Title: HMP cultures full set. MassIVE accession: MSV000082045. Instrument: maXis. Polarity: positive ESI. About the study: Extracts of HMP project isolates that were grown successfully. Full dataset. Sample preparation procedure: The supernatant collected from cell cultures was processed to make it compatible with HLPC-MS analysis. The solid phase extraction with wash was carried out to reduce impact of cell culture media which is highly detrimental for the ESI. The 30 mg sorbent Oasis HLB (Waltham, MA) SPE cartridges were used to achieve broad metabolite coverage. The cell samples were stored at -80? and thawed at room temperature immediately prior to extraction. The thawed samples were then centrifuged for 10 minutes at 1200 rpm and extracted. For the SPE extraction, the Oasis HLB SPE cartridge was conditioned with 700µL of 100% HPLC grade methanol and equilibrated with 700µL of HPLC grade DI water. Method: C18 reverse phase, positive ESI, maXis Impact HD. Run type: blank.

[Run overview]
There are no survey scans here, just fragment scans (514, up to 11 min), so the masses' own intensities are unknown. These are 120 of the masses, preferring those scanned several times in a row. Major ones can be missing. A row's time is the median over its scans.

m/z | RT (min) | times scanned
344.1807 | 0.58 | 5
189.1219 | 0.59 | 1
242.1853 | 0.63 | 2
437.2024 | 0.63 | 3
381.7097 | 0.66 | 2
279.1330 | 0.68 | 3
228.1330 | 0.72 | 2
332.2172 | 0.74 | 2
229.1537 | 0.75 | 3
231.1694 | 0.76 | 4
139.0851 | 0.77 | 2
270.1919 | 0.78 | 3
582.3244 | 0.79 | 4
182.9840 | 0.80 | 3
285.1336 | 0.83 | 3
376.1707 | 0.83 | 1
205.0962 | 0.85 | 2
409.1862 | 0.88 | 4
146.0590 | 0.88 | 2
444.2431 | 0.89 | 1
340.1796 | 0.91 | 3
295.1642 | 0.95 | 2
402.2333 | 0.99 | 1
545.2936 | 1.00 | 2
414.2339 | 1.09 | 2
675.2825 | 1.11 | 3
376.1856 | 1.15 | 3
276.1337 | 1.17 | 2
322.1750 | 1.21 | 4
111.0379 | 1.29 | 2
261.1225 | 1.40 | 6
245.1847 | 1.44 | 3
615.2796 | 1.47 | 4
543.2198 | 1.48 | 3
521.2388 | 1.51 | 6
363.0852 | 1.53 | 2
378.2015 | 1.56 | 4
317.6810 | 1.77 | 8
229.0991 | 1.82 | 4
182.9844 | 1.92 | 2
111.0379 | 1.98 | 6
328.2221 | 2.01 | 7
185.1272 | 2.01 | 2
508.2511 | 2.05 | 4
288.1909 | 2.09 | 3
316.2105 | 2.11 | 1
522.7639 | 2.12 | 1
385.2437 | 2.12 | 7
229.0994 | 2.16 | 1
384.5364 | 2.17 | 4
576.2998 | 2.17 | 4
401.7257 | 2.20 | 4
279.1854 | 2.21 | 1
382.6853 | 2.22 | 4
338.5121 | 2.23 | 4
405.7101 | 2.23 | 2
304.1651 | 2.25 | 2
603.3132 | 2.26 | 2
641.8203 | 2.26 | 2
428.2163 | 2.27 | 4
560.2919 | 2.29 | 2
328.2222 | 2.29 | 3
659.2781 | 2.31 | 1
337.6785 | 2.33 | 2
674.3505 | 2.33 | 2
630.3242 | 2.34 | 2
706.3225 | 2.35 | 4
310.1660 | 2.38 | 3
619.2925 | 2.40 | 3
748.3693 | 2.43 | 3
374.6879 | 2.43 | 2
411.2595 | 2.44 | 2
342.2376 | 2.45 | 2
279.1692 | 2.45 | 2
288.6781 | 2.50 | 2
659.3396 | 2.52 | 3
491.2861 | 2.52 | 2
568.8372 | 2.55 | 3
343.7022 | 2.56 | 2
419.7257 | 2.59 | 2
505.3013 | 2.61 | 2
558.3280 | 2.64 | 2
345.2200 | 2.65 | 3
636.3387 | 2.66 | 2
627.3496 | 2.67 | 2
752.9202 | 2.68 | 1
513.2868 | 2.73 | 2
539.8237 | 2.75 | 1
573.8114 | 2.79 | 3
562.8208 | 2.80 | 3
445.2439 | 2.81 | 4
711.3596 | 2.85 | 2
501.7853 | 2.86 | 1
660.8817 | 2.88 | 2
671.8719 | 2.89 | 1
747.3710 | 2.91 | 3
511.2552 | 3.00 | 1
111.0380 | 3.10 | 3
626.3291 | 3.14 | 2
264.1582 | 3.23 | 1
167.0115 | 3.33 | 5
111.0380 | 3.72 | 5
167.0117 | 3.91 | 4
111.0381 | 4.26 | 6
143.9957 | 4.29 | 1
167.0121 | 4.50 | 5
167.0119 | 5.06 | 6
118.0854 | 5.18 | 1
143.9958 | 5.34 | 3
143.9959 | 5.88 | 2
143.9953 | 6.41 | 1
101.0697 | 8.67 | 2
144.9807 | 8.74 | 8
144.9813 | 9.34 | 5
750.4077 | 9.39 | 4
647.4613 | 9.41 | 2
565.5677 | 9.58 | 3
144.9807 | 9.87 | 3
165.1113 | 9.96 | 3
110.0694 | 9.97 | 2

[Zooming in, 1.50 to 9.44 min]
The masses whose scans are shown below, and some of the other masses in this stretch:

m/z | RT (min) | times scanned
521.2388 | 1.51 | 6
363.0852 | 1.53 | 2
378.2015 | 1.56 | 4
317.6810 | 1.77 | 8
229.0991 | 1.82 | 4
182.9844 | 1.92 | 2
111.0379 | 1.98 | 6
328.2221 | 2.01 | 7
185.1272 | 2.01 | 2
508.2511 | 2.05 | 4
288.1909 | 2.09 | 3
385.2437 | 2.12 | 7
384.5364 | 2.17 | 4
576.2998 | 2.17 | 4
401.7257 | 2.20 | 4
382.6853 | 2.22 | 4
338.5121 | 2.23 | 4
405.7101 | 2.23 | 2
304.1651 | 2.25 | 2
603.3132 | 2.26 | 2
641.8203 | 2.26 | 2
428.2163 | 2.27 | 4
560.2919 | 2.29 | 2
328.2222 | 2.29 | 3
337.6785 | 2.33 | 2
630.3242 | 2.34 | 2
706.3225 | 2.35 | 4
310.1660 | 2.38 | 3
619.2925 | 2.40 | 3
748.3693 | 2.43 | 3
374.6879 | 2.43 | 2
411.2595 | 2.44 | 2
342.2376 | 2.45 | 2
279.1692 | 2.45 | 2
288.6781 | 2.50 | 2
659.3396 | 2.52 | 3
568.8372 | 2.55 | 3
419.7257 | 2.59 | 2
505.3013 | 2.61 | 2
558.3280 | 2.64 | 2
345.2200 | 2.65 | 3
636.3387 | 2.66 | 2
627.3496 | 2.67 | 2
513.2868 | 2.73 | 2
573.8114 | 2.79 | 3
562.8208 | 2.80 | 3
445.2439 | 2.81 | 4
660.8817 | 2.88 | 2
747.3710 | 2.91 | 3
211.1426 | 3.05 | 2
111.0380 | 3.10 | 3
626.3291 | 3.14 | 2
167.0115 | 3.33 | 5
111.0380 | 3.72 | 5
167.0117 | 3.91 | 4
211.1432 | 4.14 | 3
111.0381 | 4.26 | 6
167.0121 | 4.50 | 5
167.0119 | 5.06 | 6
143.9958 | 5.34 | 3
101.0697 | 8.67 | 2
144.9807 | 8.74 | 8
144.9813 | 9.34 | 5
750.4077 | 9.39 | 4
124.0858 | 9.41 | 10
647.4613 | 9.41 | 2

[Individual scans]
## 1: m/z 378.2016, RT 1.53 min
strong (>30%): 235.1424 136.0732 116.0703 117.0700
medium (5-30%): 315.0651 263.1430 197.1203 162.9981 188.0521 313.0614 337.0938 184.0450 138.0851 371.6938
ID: C19H28N3O5+; most likely C19H27N3O5 as [M+H]+. No structure assigned. Estimated probability 0.80. Class: Carboxylic acids and derivatives.
Fragment ions:
  235.1424 = C13H19N2O2+ loss of C6H9NO3
  197.1203 = C14H15N+•
  117.0700 = C9H9+
  116.0703 = C5H10NO2+
Structure candidates for C19H27N3O5 [M+H]+, most likely first:
  Val-Tyr-Pro, CC(C)C(N)C(=O)NC(Cc1ccc(O)cc1)C(=O)N1CCCC1C(=O)O, p=22%
  Tyr-Val-Pro, CC(C)C(NC(=O)C(N)Cc1ccc(O)cc1)C(=O)N1CCCC1C(=O)O, p=18%
  none of these, p=60%

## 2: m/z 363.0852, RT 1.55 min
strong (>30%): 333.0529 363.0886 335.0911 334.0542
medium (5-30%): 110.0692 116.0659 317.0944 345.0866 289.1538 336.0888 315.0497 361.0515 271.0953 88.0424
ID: Ion formula probably C21H15O6+. A better scan would help confirm this. Some main peaks are unassigned, so the spectrum may be mixed.

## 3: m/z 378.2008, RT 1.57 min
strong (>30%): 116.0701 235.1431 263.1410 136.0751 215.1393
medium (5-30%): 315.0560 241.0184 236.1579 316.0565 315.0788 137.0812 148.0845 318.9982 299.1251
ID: Ion formula probably C19H28N3O5+. Estimated probability 0.58.
Fragment ions:
  263.1410 = C17H17N3+•
  236.1579 = C9H22N3O4+ loss of C10H6O
  235.1431 = C13H19N2O2+ loss of C6H9NO3
  215.1393 = C10H19N2O3+ loss of C9H9NO2
  136.0751 = C8H10NO+
  116.0701 = C5H10NO2+
Structure candidates for C19H27N3O5 [M+H]+, most likely first:
  Val-Tyr-Pro, CC(C)C(N)C(=O)NC(Cc1ccc(O)cc1)C(=O)N1CCCC1C(=O)O, p=19%
  Tyr-Val-Pro, CC(C)C(NC(=O)C(N)Cc1ccc(O)cc1)C(=O)N1CCCC1C(=O)O, p=12%
  none of these, p=69%

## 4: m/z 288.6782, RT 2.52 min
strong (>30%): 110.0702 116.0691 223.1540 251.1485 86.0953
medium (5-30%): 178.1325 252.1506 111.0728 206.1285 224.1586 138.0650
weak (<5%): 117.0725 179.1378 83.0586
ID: Small ions: 86.0953 C5H12N+. Often a marker: 86.0953 (leucine or isoleucine immonium); isomers are possible.

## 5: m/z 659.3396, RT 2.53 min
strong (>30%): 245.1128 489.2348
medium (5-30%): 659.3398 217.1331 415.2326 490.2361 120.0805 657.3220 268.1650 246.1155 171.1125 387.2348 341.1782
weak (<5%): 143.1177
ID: [M+H]+ of C32H46N6O9; probably CC(NC(=O)C(N)C(C)C)C(=O)N1CCCC1C(=O)NC(Cc1ccccc1)C(=O)N1CCCC1C(=O)NC(CCC(=O)O)C(=O)O or a near isomer. Estimated probability 0.78. Class: Carboxylic acids and derivatives.
Fragment ions:
  659.3398 = C32H47N6O9+ precursor
  268.1650 = C13H22N3O3+
  217.1331 = C13H17N2O+
  171.1125 = C8H15N2O2+
  143.1177 = C7H15N2O+
  120.0805 = C8H10N+

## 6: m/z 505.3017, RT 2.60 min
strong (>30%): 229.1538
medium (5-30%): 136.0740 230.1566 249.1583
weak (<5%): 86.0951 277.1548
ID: [M+H]+ of C26H40N4O6; a weak lead is CCC(C)C(NC(=O)C1CCCN1C(=O)C(NC(=O)C(N)Cc1ccc(O)cc1)C(C)CC)C(=O)O or something close to it. Estimated probability 0.53. Class: Polypeptides.
Fragment ions:
  277.1548 = C15H21N2O3+
  249.1583 = C14H21N2O2+
  229.1538 = C11H21N2O3+
  136.0740 = C6H8N4+•
  86.0951 = C5H12N+
Structure candidates for C26H40N4O6 [M+H]+, most likely first:
  CCC(C)C(NC(=O)C1CCCN1C(=O)C(NC(=O)C(N)Cc1ccc(O)cc1)C(C)CC)C(=O)O, p=38%
  CCC(C)C(NC(=O)C1CCCN1C(=O)C(CC(C)C)NC(=O)C(N)Cc1ccc(O)cc1)C(=O)O (in silico), p=3%
  CCC(C)C(NC(=O)C(N)Cc1ccc(O)cc1)C(=O)N1CCCC1C(=O)NC(CC(C)C)C(=O)O (in silico), p=3%
  none of these, p=56%

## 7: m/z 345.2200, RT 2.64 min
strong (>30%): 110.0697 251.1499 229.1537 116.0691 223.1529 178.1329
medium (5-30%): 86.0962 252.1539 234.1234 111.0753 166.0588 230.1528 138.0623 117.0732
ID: Likely magnesium adduct ion: MgC13H34N2O5Na+. Estimated probability 0.51.

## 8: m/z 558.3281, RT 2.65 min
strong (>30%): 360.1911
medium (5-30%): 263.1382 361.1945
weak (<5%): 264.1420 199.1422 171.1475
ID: [M+H]+ of C29H43N5O6; probably CC(C)C(N)C(=O)NC(C(=O)N1CCCC1C(=O)N1CCCC1C(=O)NC(Cc1ccccc1)C(=O)O)C(C)C or a near isomer. Estimated probability 0.78. Class: Polypeptides.
Fragment ions:
  360.1911 = C19H26N3O4+ loss of C10H18N2O2
  263.1382 = C14H19N2O3+

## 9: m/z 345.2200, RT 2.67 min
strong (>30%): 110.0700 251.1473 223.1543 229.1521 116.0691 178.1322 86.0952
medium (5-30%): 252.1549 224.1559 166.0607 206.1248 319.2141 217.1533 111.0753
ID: Likely magnesium adduct ion: MgC13H34N2O5Na+. Estimated probability 0.51.

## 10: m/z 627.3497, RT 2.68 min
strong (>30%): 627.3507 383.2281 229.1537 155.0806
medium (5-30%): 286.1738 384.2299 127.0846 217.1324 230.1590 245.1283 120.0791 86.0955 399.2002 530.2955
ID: [M+H]+ of C32H46N6O7; probably Isoleucine, L-prolyl-phenylalanyl-prolylglycyl-prolyl-, CCC(C)C(NC(=O)C1CCCN1C(=O)CNC(=O)C1CCCN1C(=O)C(Cc1ccccc1)NC(=O)C1CCCN1)C(=O)O or a near isomer. Estimated probability 0.71.
Fragment ions:
  627.3507 = C32H47N6O7+ precursor
  530.2955 = C27H40N5O6+ loss of C5H7NO
  383.2281 = C18H31N4O5+
  245.1283 = C14H17N2O2+
  229.1537 = C11H21N2O3+
  217.1324 = C13H17N2O+
  155.0806 = C7H11N2O2+
  86.0955 = C5H12N+

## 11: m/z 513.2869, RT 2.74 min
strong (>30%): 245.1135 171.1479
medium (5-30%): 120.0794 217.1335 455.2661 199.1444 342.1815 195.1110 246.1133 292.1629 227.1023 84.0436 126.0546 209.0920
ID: Small ions: 84.0436 C4H6NO+.

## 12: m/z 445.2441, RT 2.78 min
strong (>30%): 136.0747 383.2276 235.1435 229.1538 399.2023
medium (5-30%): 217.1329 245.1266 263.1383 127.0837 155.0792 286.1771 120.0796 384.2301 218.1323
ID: Neutral losses: C2H6O to 399.2023.

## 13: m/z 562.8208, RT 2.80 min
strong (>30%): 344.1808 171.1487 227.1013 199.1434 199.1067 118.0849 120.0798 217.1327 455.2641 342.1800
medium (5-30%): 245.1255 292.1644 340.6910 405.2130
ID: Small ions: 118.0849 C5H12NO2+.

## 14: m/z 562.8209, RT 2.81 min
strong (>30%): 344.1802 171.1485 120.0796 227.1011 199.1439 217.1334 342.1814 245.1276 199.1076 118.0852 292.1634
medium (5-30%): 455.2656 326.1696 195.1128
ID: Small ions: 118.0852 C5H12NO2+.

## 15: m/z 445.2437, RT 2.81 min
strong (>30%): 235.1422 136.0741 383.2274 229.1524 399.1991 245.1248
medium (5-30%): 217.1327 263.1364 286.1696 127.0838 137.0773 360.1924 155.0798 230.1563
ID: Neutral losses: C2H6O to 399.1991.

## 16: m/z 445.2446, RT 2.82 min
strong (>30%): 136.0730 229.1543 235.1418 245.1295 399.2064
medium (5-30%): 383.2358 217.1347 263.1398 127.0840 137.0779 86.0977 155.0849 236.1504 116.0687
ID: Small ions: 155.0849 C12H11+.

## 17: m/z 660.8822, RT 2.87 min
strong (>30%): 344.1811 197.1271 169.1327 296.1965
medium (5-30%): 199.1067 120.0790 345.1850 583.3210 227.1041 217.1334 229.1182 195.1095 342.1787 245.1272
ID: Not annotated.

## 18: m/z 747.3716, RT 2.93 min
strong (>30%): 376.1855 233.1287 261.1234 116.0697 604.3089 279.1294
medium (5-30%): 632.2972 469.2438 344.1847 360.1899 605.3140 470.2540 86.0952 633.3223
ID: C39H51N6O9+; most likely C39H50N6O9 as [M+H]+. No structure assigned. A better scan would help confirm this. Estimated probability 0.92.
Fragment ions:
  632.2972 = C35H42N3O8+ loss of C4H9N3O
  604.3089 = C33H42N5O6+ loss of C6H9NO3
  376.1855 = C19H26N3O5+
  360.1899 = C19H26N3O4+
  279.1294 = C9H19N4O6+
  261.1234 = C14H17N2O3+
  233.1287 = C13H17N2O2+
  116.0697 = C5H10NO2+
  86.0952 = C5H12N+
Structure candidates for C39H50N6O9 [M+H]+, most likely first:
  CC(C)CC(NC(=O)C(Cc1ccccc1)NC(=O)C1CCC(=O)N1)C(=O)N1CCCC1C(=O)NC(Cc1ccc(O)cc1)C(=O)N1CCCC1C(=O)O (in silico), p=16%
  none of these, p=84%

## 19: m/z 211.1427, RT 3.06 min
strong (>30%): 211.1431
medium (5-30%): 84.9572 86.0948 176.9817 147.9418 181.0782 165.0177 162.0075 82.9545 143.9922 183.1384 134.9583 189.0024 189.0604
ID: Composition C11H19N2O2+; not identified further. A better scan would help confirm this. Some main peaks are unassigned, so the spectrum may be mixed.

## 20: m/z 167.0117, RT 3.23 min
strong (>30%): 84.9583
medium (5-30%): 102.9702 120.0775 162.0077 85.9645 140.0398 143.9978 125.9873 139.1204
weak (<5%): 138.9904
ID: Likely calcium adduct ion: CaC5H7N2O2+. Estimated probability 0.86.

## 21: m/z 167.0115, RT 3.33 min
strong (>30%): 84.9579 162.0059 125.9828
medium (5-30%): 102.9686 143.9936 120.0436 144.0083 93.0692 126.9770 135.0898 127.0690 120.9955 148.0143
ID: Reads as inorganic or metal-containing ion. Estimated probability 0.80.

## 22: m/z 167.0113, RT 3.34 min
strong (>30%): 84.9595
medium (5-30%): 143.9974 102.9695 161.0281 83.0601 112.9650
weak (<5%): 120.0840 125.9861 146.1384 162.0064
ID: Reads as inorganic or metal-containing ion. Estimated probability 0.80.

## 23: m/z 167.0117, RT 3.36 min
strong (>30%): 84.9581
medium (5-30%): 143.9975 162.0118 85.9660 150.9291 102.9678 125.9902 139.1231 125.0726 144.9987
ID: Likely calcium adduct ion: CaC5H7N2O2+. Estimated probability 0.89.

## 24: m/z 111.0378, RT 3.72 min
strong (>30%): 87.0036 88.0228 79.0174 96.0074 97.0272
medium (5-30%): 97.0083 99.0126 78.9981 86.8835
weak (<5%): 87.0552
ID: Unknown.

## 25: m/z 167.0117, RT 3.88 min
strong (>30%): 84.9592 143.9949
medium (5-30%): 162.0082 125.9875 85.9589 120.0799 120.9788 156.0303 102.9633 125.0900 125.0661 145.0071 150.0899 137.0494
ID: Reads as inorganic or metal-containing ion. Estimated probability 0.80.

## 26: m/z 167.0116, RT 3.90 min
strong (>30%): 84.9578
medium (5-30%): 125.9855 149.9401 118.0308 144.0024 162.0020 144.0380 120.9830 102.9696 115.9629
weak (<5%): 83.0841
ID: Reads as inorganic or metal-containing ion. Estimated probability 0.80.

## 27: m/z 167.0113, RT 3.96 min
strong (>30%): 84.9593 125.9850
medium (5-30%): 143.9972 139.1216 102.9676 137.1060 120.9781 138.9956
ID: Likely calcium adduct ion: CaC5H7N2O2+. A better scan would help confirm this. Estimated probability 0.74.

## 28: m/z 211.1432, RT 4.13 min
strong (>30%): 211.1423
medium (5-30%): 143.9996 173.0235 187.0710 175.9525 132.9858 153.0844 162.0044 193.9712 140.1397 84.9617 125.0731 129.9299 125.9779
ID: Ion formula probably C11H19N2O2+. A better scan would help confirm this. Some main peaks are unassigned, so the spectrum may be mixed.

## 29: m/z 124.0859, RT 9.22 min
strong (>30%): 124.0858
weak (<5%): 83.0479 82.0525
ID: C6H10N3+; most likely C6H9N3 as [M+H]+. No structure assigned. A better scan would help confirm this. Estimated probability 0.88.
Structure candidates for C6H9N3 [M+H]+, most likely first:
  3,3'-Iminobispropanenitrile, N#CCCNCCC#N, p=31%
  2,5-dimethylpyrimidin-4-amine, Cc1ncc(C)c(N)n1, p=6%
  1-(4-methylimidazol-1-yl)ethanimine, CC(=N)n1cnc(C)c1, p=5%
  none of these, p=58%

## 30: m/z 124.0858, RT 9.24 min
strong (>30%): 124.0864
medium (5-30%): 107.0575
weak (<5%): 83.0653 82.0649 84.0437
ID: Ion formula probably C6H10N3+. A better scan would help confirm this.

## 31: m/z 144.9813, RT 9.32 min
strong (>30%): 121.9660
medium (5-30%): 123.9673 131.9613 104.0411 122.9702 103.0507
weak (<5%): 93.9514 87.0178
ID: Ion formula probably C2H7ClO3P+. A better scan would help confirm this. Some main peaks are unassigned, so the spectrum may be mixed.

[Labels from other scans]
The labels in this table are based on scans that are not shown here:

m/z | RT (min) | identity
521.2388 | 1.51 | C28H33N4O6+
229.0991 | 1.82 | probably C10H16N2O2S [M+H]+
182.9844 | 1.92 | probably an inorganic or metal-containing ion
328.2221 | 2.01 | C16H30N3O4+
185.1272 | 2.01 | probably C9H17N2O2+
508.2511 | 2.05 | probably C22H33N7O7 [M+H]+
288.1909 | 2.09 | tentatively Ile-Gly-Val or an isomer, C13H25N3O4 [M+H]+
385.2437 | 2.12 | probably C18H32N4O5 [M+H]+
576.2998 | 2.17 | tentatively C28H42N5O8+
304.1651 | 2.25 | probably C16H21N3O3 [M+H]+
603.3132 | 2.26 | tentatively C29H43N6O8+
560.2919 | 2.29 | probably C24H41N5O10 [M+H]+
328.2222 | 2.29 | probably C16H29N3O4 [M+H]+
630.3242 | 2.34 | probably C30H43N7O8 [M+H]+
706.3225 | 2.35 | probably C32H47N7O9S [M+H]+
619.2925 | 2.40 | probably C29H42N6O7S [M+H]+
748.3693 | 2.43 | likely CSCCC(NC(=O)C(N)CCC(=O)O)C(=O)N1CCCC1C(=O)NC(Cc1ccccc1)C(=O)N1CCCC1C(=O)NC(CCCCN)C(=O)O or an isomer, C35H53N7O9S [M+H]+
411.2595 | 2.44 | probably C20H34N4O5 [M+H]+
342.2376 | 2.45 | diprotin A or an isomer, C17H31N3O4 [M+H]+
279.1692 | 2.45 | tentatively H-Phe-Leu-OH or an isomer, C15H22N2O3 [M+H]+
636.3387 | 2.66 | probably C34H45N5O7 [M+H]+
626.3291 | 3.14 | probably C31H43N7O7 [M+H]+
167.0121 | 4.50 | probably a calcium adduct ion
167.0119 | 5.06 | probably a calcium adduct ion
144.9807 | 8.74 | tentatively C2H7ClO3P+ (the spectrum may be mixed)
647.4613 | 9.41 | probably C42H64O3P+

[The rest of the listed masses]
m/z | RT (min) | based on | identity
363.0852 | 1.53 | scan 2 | tentatively C21H15O6+ (the spectrum may be mixed)
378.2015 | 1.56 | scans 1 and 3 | probably C19H27N3O5 [M+H]+
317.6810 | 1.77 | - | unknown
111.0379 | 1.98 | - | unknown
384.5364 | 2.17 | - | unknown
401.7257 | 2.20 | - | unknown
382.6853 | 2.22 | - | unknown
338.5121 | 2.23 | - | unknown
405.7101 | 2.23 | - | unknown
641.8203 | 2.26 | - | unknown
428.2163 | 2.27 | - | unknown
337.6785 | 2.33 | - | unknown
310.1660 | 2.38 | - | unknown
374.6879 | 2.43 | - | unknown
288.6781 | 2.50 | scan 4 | unknown
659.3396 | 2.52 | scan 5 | likely CC(NC(=O)C(N)C(C)C)C(=O)N1CCCC1C(=O)NC(Cc1ccccc1)C(=O)N1CCCC1C(=O)NC(CCC(=O)O)C(=O)O or an isomer, C32H46N6O9 [M+H]+
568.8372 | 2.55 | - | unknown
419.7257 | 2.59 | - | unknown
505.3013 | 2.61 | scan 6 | tentatively CCC(C)C(NC(=O)C1CCCN1C(=O)C(NC(=O)C(N)Cc1ccc(O)cc1)C(C)CC)C(=O)O or an isomer, C26H40N4O6 [M+H]+
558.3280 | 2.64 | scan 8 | likely CC(C)C(N)C(=O)NC(C(=O)N1CCCC1C(=O)N1CCCC1C(=O)NC(Cc1ccccc1)C(=O)O)C(C)C or an isomer, C29H43N5O6 [M+H]+
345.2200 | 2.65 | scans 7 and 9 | probably a magnesium adduct ion
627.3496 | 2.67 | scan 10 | likely Isoleucine, L-prolyl-phenylalanyl-prolylglycyl-prolyl- or an isomer, C32H46N6O7 [M+H]+
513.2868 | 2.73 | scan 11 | unknown
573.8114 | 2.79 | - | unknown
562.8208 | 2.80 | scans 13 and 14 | unknown
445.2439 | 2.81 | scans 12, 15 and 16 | unknown
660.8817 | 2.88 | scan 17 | unknown
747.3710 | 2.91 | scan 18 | probably C39H50N6O9 [M+H]+
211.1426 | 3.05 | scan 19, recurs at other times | probably C11H19N2O2+ (the spectrum may be mixed) (perhaps background, or a peak's tail)
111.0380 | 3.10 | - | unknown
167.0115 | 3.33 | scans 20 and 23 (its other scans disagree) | probably a calcium adduct ion
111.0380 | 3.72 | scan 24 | unknown
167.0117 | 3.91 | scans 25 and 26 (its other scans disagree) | probably an inorganic or metal-containing ion
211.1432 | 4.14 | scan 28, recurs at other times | tentatively C11H19N2O2+ (the spectrum may be mixed) (perhaps background, or a peak's tail)
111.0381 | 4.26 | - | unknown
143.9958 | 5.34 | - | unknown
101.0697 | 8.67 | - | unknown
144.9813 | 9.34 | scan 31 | tentatively C2H7ClO3P+ (the spectrum may be mixed)
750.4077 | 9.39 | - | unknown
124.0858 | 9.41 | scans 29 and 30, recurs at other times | probably C6H9N3 [M+H]+ (perhaps background, or a peak's tail)